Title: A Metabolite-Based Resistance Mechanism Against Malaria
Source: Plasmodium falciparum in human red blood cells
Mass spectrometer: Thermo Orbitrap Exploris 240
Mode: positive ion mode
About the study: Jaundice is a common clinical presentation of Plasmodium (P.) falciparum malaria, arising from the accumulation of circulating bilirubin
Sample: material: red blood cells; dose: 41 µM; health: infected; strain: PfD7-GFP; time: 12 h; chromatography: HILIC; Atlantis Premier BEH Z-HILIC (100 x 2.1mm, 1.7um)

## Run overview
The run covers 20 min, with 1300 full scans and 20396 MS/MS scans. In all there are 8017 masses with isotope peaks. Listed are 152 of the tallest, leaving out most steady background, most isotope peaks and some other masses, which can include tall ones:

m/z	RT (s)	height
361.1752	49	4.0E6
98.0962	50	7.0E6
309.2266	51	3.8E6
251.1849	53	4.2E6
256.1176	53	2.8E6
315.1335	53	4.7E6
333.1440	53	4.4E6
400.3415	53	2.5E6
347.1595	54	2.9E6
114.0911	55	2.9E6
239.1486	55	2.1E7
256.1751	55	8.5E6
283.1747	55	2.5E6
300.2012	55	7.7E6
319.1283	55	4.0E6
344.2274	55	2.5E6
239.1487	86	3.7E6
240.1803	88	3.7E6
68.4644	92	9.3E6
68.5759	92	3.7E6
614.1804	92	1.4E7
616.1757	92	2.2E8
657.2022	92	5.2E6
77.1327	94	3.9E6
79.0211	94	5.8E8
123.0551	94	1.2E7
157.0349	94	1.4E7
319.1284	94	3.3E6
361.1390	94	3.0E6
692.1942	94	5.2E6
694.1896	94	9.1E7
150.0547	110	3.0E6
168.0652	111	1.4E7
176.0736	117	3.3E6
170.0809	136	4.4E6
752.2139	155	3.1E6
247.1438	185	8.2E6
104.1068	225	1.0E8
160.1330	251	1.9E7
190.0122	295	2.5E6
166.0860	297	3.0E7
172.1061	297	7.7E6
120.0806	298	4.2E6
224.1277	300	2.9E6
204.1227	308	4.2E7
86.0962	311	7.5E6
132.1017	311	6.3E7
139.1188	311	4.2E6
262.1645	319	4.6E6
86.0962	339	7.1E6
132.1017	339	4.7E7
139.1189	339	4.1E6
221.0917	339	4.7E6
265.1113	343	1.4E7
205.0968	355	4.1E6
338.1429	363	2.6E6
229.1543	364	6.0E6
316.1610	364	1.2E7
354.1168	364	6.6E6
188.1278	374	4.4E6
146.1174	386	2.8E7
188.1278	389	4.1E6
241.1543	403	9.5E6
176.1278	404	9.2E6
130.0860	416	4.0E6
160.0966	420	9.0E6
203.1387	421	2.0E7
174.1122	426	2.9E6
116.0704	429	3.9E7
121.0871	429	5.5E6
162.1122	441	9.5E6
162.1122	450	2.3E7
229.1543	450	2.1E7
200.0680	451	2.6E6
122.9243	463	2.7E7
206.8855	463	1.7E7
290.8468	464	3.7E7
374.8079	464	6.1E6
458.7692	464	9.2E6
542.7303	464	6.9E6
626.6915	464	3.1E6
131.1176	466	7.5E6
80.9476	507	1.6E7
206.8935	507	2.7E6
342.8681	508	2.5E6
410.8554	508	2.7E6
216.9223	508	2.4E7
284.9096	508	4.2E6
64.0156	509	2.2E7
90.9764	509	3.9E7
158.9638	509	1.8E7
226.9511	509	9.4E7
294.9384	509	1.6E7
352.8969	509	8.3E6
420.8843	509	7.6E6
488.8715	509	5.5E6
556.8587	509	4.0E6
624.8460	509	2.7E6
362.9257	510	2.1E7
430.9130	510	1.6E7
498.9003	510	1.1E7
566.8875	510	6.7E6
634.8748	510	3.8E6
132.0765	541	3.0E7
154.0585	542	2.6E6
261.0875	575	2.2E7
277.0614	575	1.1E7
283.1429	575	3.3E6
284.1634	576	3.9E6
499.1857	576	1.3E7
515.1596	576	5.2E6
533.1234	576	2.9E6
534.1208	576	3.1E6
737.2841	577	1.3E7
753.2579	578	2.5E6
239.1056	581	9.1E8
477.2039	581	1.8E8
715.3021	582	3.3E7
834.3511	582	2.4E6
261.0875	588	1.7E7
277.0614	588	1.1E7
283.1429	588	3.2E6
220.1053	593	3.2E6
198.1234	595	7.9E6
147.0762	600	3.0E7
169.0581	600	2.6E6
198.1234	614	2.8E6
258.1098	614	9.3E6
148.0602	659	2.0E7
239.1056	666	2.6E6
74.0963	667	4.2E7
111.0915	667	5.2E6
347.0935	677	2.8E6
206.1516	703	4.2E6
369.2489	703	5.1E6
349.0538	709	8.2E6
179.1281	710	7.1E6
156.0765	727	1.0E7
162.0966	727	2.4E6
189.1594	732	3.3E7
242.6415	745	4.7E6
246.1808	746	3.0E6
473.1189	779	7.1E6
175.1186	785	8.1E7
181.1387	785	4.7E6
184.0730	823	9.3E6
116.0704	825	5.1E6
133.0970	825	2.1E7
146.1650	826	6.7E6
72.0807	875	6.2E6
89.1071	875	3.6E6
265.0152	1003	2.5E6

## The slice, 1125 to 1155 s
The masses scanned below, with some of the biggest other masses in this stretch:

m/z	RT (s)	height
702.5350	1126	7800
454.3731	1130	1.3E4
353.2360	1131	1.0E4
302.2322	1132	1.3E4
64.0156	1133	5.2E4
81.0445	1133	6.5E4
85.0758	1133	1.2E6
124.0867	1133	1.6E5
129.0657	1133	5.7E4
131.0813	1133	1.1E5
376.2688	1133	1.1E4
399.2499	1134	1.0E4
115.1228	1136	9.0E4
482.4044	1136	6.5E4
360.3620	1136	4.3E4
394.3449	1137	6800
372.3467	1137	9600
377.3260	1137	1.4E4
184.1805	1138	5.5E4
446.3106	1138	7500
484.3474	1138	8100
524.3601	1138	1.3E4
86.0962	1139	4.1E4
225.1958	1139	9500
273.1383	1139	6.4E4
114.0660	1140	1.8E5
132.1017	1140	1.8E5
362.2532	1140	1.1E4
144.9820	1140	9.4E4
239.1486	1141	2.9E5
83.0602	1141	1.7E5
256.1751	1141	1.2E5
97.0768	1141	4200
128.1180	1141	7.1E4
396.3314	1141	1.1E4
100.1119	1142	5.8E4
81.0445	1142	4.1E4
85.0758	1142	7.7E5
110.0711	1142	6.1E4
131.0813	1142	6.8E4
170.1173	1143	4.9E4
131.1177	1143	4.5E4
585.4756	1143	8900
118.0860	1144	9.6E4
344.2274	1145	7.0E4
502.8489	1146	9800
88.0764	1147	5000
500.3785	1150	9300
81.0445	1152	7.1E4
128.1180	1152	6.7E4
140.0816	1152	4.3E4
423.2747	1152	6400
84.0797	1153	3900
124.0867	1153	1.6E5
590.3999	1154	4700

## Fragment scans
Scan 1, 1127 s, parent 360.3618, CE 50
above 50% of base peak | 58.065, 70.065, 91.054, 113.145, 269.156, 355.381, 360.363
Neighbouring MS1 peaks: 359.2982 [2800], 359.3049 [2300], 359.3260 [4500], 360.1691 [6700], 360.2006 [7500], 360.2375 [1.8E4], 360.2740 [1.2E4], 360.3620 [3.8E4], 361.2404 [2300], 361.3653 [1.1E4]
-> [M]+ of C25H46N; a weak lead is Cetalkonium, CCCCCCCCCCCCCCCC[N+](C)(C)Cc1ccccc1 or something close to it. (p = 0.61) Likely class: Benzene and substituted derivatives. The spectrum may be mixed.
Fragment ions: 58.065 C3H8N+ | 70.065 C4H8N+ | 91.054 C7H7+ | 360.363 C25H46N+ precursor

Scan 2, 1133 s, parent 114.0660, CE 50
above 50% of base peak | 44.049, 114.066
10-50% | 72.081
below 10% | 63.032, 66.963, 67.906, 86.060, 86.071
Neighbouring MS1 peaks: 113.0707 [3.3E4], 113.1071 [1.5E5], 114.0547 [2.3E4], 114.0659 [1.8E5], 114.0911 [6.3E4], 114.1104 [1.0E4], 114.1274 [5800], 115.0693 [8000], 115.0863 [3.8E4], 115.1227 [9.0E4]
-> [M+H]+ of C4H7N3O, probably Creatinine, CN1CC(=O)NC1=N. (p = 0.86).
Structure candidates for C4H7N3O [M+H]+, most likely first: 0.86 Creatinine, CN1CC(=O)NC1=N | 0.14 not listed
Fragment ions: 44.049 C2H6N+ loss of C2H2N2O | 86.071 C3H8N3+ loss of CO | 114.066 C4H8N3O+ precursor

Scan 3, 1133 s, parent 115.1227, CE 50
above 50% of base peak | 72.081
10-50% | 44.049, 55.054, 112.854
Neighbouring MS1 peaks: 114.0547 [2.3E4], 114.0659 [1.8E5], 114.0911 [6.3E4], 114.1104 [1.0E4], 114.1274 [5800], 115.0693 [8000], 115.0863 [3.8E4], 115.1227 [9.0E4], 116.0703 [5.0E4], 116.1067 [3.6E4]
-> Ion C6H15N2+, likely [M+H]+ of C6H14N2; structure open. (p = 0.73).
Structure candidates for C6H14N2 [M+H]+, most likely first: 0.05 2,4,5-trimethylimidazolidine, CC1NC(C)C(C)N1 | 0.04 2-methyl-1,3-diazepane, CC1NCCCCN1 | 0.04 N'-ethenylbutane-1,4-diamine, C=CNCCCCN | 0.03 2-(aziridin-1-yl)-2-methylpropan-1-amine, CC(C)(CN)N1CC1 | 0.84 not listed
Fragment ions: 44.049 C2H6N+ loss of C4H9N | 55.054 C4H7+ loss of C2H8N2 | 72.081 C4H10N+ loss of C2H5N

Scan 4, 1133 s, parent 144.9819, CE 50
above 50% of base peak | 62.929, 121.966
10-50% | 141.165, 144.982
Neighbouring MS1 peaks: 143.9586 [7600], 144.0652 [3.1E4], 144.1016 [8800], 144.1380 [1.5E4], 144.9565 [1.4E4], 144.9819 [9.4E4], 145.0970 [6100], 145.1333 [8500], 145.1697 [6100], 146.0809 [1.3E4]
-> Likely inorganic or metal-containing ion. This scan alone may not settle the call. (p = 0.78)

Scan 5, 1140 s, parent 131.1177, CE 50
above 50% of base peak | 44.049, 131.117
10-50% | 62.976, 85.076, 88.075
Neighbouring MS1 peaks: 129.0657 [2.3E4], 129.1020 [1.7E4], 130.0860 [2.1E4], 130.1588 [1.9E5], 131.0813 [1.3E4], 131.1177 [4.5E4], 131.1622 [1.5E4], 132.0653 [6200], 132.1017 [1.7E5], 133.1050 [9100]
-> Ion C6H15N2O+, likely [M+H]+ of C6H14N2O; structure open. (p = 0.80).
Fragment ions: 44.049 C2H6N+ loss of C4H9NO | 85.076 C4H9N2+ loss of C2H6O | 88.075 C4H10NO+ loss of C2H5N | 131.117 C6H15N2O+ precursor

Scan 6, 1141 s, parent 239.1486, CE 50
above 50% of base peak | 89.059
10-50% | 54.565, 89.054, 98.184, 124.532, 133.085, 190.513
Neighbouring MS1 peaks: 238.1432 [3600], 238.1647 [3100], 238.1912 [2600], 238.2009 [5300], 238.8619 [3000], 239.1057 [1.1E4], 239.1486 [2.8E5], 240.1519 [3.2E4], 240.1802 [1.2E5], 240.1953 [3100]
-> Ion C10H23O6+, likely [M+H]+ of C10H22O6; structure open. (p = 0.75).
Structure candidates for C10H22O6 [M+H]+, most likely first: 0.46 pentaethylene glycol, OCCOCCOCCOCCOCCO | 0.54 not listed
Fragment ions: 89.059 C4H9O2+ loss of C6H14O4 | 133.085 C6H13O3+ loss of C4H10O3

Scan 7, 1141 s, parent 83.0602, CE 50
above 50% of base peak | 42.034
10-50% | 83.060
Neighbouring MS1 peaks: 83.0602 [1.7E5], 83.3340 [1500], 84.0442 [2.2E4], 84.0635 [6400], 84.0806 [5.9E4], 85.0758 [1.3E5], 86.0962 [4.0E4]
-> The ion is C4H7N2+. This scan alone may not settle the call. (p = 0.98).
Fragment ions: 42.034 C2H4N+ loss of C2H3N | 83.060 C4H7N2+ precursor

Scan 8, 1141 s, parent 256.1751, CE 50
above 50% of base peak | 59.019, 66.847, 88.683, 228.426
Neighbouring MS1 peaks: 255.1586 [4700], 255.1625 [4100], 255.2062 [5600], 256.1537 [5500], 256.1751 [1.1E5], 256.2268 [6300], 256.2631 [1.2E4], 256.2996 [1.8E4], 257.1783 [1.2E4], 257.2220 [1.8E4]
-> The ion is C10H26NO6+. This ion alone may not settle the call. Much of the strong signal is not assigned to this ion.

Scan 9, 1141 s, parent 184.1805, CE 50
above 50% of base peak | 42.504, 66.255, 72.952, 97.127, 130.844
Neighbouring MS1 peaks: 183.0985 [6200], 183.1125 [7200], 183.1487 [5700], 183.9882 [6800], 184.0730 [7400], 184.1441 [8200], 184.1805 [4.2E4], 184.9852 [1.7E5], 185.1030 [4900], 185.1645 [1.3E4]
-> The ion is C10H22N3+. This scan alone may not settle the call. Much of the strong signal is not assigned to this ion.

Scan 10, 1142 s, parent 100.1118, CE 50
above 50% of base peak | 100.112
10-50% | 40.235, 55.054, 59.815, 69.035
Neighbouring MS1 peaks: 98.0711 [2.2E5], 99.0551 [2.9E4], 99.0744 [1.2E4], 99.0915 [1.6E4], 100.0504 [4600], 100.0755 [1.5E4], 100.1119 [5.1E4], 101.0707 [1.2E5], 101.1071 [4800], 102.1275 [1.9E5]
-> The ion is C6H14N+. This scan alone may not settle the call.

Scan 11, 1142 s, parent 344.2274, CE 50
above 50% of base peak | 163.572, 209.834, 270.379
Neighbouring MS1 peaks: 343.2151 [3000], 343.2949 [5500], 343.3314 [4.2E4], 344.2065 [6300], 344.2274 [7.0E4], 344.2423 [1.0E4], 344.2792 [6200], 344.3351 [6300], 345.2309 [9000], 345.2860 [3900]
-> Best ion formula, uncertain: C14H34NO8+. This scan alone may not settle the call. Much of the strong signal is not assigned to this ion.

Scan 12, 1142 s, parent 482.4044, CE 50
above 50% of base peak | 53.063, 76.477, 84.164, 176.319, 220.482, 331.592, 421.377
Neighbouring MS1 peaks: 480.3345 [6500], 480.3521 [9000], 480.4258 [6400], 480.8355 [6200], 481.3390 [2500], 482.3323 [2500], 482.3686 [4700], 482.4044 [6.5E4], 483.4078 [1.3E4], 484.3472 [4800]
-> Best ion formula, uncertain: C25H56NO7+. This scan alone may not settle the call. Much of the strong signal is not assigned to this ion.

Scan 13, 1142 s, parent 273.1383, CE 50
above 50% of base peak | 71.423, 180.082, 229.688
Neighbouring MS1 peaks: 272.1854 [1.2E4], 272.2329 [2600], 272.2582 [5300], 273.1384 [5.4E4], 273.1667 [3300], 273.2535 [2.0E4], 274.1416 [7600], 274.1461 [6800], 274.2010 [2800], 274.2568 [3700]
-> The ion is C19H17N2+. This scan alone may not settle the call. Much of the strong signal is not assigned to this ion.

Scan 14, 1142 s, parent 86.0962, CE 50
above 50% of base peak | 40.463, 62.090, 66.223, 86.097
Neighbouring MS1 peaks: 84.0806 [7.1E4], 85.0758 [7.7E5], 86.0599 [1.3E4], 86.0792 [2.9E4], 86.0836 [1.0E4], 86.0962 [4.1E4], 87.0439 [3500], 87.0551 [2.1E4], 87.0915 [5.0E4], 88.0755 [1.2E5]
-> Best ion formula, uncertain: C5H12N+. This scan alone may not settle the call. Much of the strong signal is not assigned to this ion. The spectrum may be mixed.

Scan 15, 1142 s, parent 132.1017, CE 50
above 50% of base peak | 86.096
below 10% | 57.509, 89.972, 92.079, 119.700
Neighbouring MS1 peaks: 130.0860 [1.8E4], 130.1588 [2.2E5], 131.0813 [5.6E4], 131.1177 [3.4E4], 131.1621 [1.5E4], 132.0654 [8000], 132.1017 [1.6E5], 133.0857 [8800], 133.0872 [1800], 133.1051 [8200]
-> Ion C6H14NO2+, likely [M+H]+ of C6H13NO2; structure open. (p = 0.85). Likely class: Carboxylic acids and derivatives.
Fragment ions: 86.096 C5H12N+ loss of CH2O2

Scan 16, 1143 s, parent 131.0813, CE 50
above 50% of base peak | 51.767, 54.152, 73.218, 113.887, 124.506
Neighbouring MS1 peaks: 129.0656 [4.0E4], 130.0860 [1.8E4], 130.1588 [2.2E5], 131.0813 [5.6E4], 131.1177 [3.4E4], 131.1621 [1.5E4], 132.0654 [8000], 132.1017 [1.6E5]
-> The ion is C5H11N2O2+. This scan alone may not settle the call.

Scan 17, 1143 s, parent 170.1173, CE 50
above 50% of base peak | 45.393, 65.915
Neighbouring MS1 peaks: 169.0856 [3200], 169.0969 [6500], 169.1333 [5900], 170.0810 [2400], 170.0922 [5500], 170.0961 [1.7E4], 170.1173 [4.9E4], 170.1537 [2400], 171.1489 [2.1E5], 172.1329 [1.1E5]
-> The ion is C9H16NO2+. This scan alone may not settle the call. Much of the strong signal is not assigned to this ion.

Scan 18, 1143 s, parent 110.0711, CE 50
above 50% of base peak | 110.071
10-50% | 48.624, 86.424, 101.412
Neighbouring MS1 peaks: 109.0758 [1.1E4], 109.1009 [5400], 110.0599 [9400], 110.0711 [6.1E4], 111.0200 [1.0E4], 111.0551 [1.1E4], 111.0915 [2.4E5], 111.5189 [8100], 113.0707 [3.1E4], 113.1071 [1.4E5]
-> The ion is C5H8N3+. This scan alone may not settle the call.

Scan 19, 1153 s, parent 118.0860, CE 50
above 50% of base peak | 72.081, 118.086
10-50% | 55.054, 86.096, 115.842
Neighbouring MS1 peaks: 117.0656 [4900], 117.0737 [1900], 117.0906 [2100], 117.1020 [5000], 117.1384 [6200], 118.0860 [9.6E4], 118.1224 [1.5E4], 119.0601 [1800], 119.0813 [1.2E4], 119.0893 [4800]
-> The ion is C5H12NO2+. (p = 1.00).
Fragment ions: 55.054 C4H7+ loss of CH5NO2 | 72.081 C4H10N+ loss of CH2O2 | 118.086 C5H12NO2+ precursor

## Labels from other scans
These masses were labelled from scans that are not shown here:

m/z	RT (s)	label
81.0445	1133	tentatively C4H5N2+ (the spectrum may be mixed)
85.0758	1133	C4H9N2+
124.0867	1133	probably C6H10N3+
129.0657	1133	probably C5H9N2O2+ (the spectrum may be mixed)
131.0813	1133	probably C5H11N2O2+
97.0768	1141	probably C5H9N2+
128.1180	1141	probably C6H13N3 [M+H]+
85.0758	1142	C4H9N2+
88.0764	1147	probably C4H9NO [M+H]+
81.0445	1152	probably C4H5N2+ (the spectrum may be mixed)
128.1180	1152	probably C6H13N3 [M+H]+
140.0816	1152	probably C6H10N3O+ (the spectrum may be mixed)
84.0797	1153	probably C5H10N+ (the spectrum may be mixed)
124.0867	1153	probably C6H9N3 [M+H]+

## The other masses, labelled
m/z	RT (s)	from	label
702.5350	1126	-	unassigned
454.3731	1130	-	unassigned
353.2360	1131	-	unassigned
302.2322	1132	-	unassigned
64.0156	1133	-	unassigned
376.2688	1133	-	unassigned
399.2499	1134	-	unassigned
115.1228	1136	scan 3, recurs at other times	probably C6H14N2 [M+H]+ (perhaps background, or a peak's tail)
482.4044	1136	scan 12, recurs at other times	tentatively C25H56NO7+ (the spectrum may be mixed) (perhaps background, or a peak's tail)
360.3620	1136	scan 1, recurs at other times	tentatively Cetalkonium or an isomer, C25H46N [M]+ (the spectrum may be mixed), usually a lab contaminant (perhaps background, or a peak's tail)
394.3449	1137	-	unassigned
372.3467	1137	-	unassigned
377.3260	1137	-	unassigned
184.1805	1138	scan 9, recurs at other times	probably C10H22N3+ (the spectrum may be mixed) (perhaps background, or a peak's tail)
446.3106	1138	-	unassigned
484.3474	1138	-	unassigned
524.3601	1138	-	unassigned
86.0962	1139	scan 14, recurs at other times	tentatively C5H12N+ (the spectrum may be mixed) (perhaps background, or a peak's tail)
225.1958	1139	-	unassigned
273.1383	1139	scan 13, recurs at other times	probably C19H17N2+ (the spectrum may be mixed) (perhaps background, or a peak's tail)
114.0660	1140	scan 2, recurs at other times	likely Creatinine, C4H7N3O [M+H]+ (perhaps background, or a peak's tail)
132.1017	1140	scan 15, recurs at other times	probably C6H13NO2 [M+H]+ (perhaps background, or a peak's tail)
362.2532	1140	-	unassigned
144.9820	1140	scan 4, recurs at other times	probably an inorganic or metal-containing ion (perhaps background, or a peak's tail)
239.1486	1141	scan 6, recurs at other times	probably C10H22O6 [M+H]+ (perhaps background, or a peak's tail)
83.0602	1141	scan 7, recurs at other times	probably C4H7N2+ (perhaps background, or a peak's tail)
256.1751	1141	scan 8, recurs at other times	probably C10H26NO6+ (the spectrum may be mixed) (perhaps background, or a peak's tail)
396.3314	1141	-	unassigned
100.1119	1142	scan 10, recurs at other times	probably C6H14N+ (perhaps background, or a peak's tail)
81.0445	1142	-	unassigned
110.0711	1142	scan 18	probably C5H8N3+
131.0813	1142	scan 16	probably C5H11N2O2+
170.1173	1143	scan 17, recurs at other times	probably C9H16NO2+ (the spectrum may be mixed) (perhaps background, or a peak's tail)
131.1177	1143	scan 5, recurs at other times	probably C6H14N2O [M+H]+ (perhaps background, or a peak's tail)
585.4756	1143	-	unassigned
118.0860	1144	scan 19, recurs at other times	C5H12NO2+ (perhaps background, or a peak's tail)
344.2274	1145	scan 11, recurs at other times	tentatively C14H34NO8+ (the spectrum may be mixed) (perhaps background, or a peak's tail)
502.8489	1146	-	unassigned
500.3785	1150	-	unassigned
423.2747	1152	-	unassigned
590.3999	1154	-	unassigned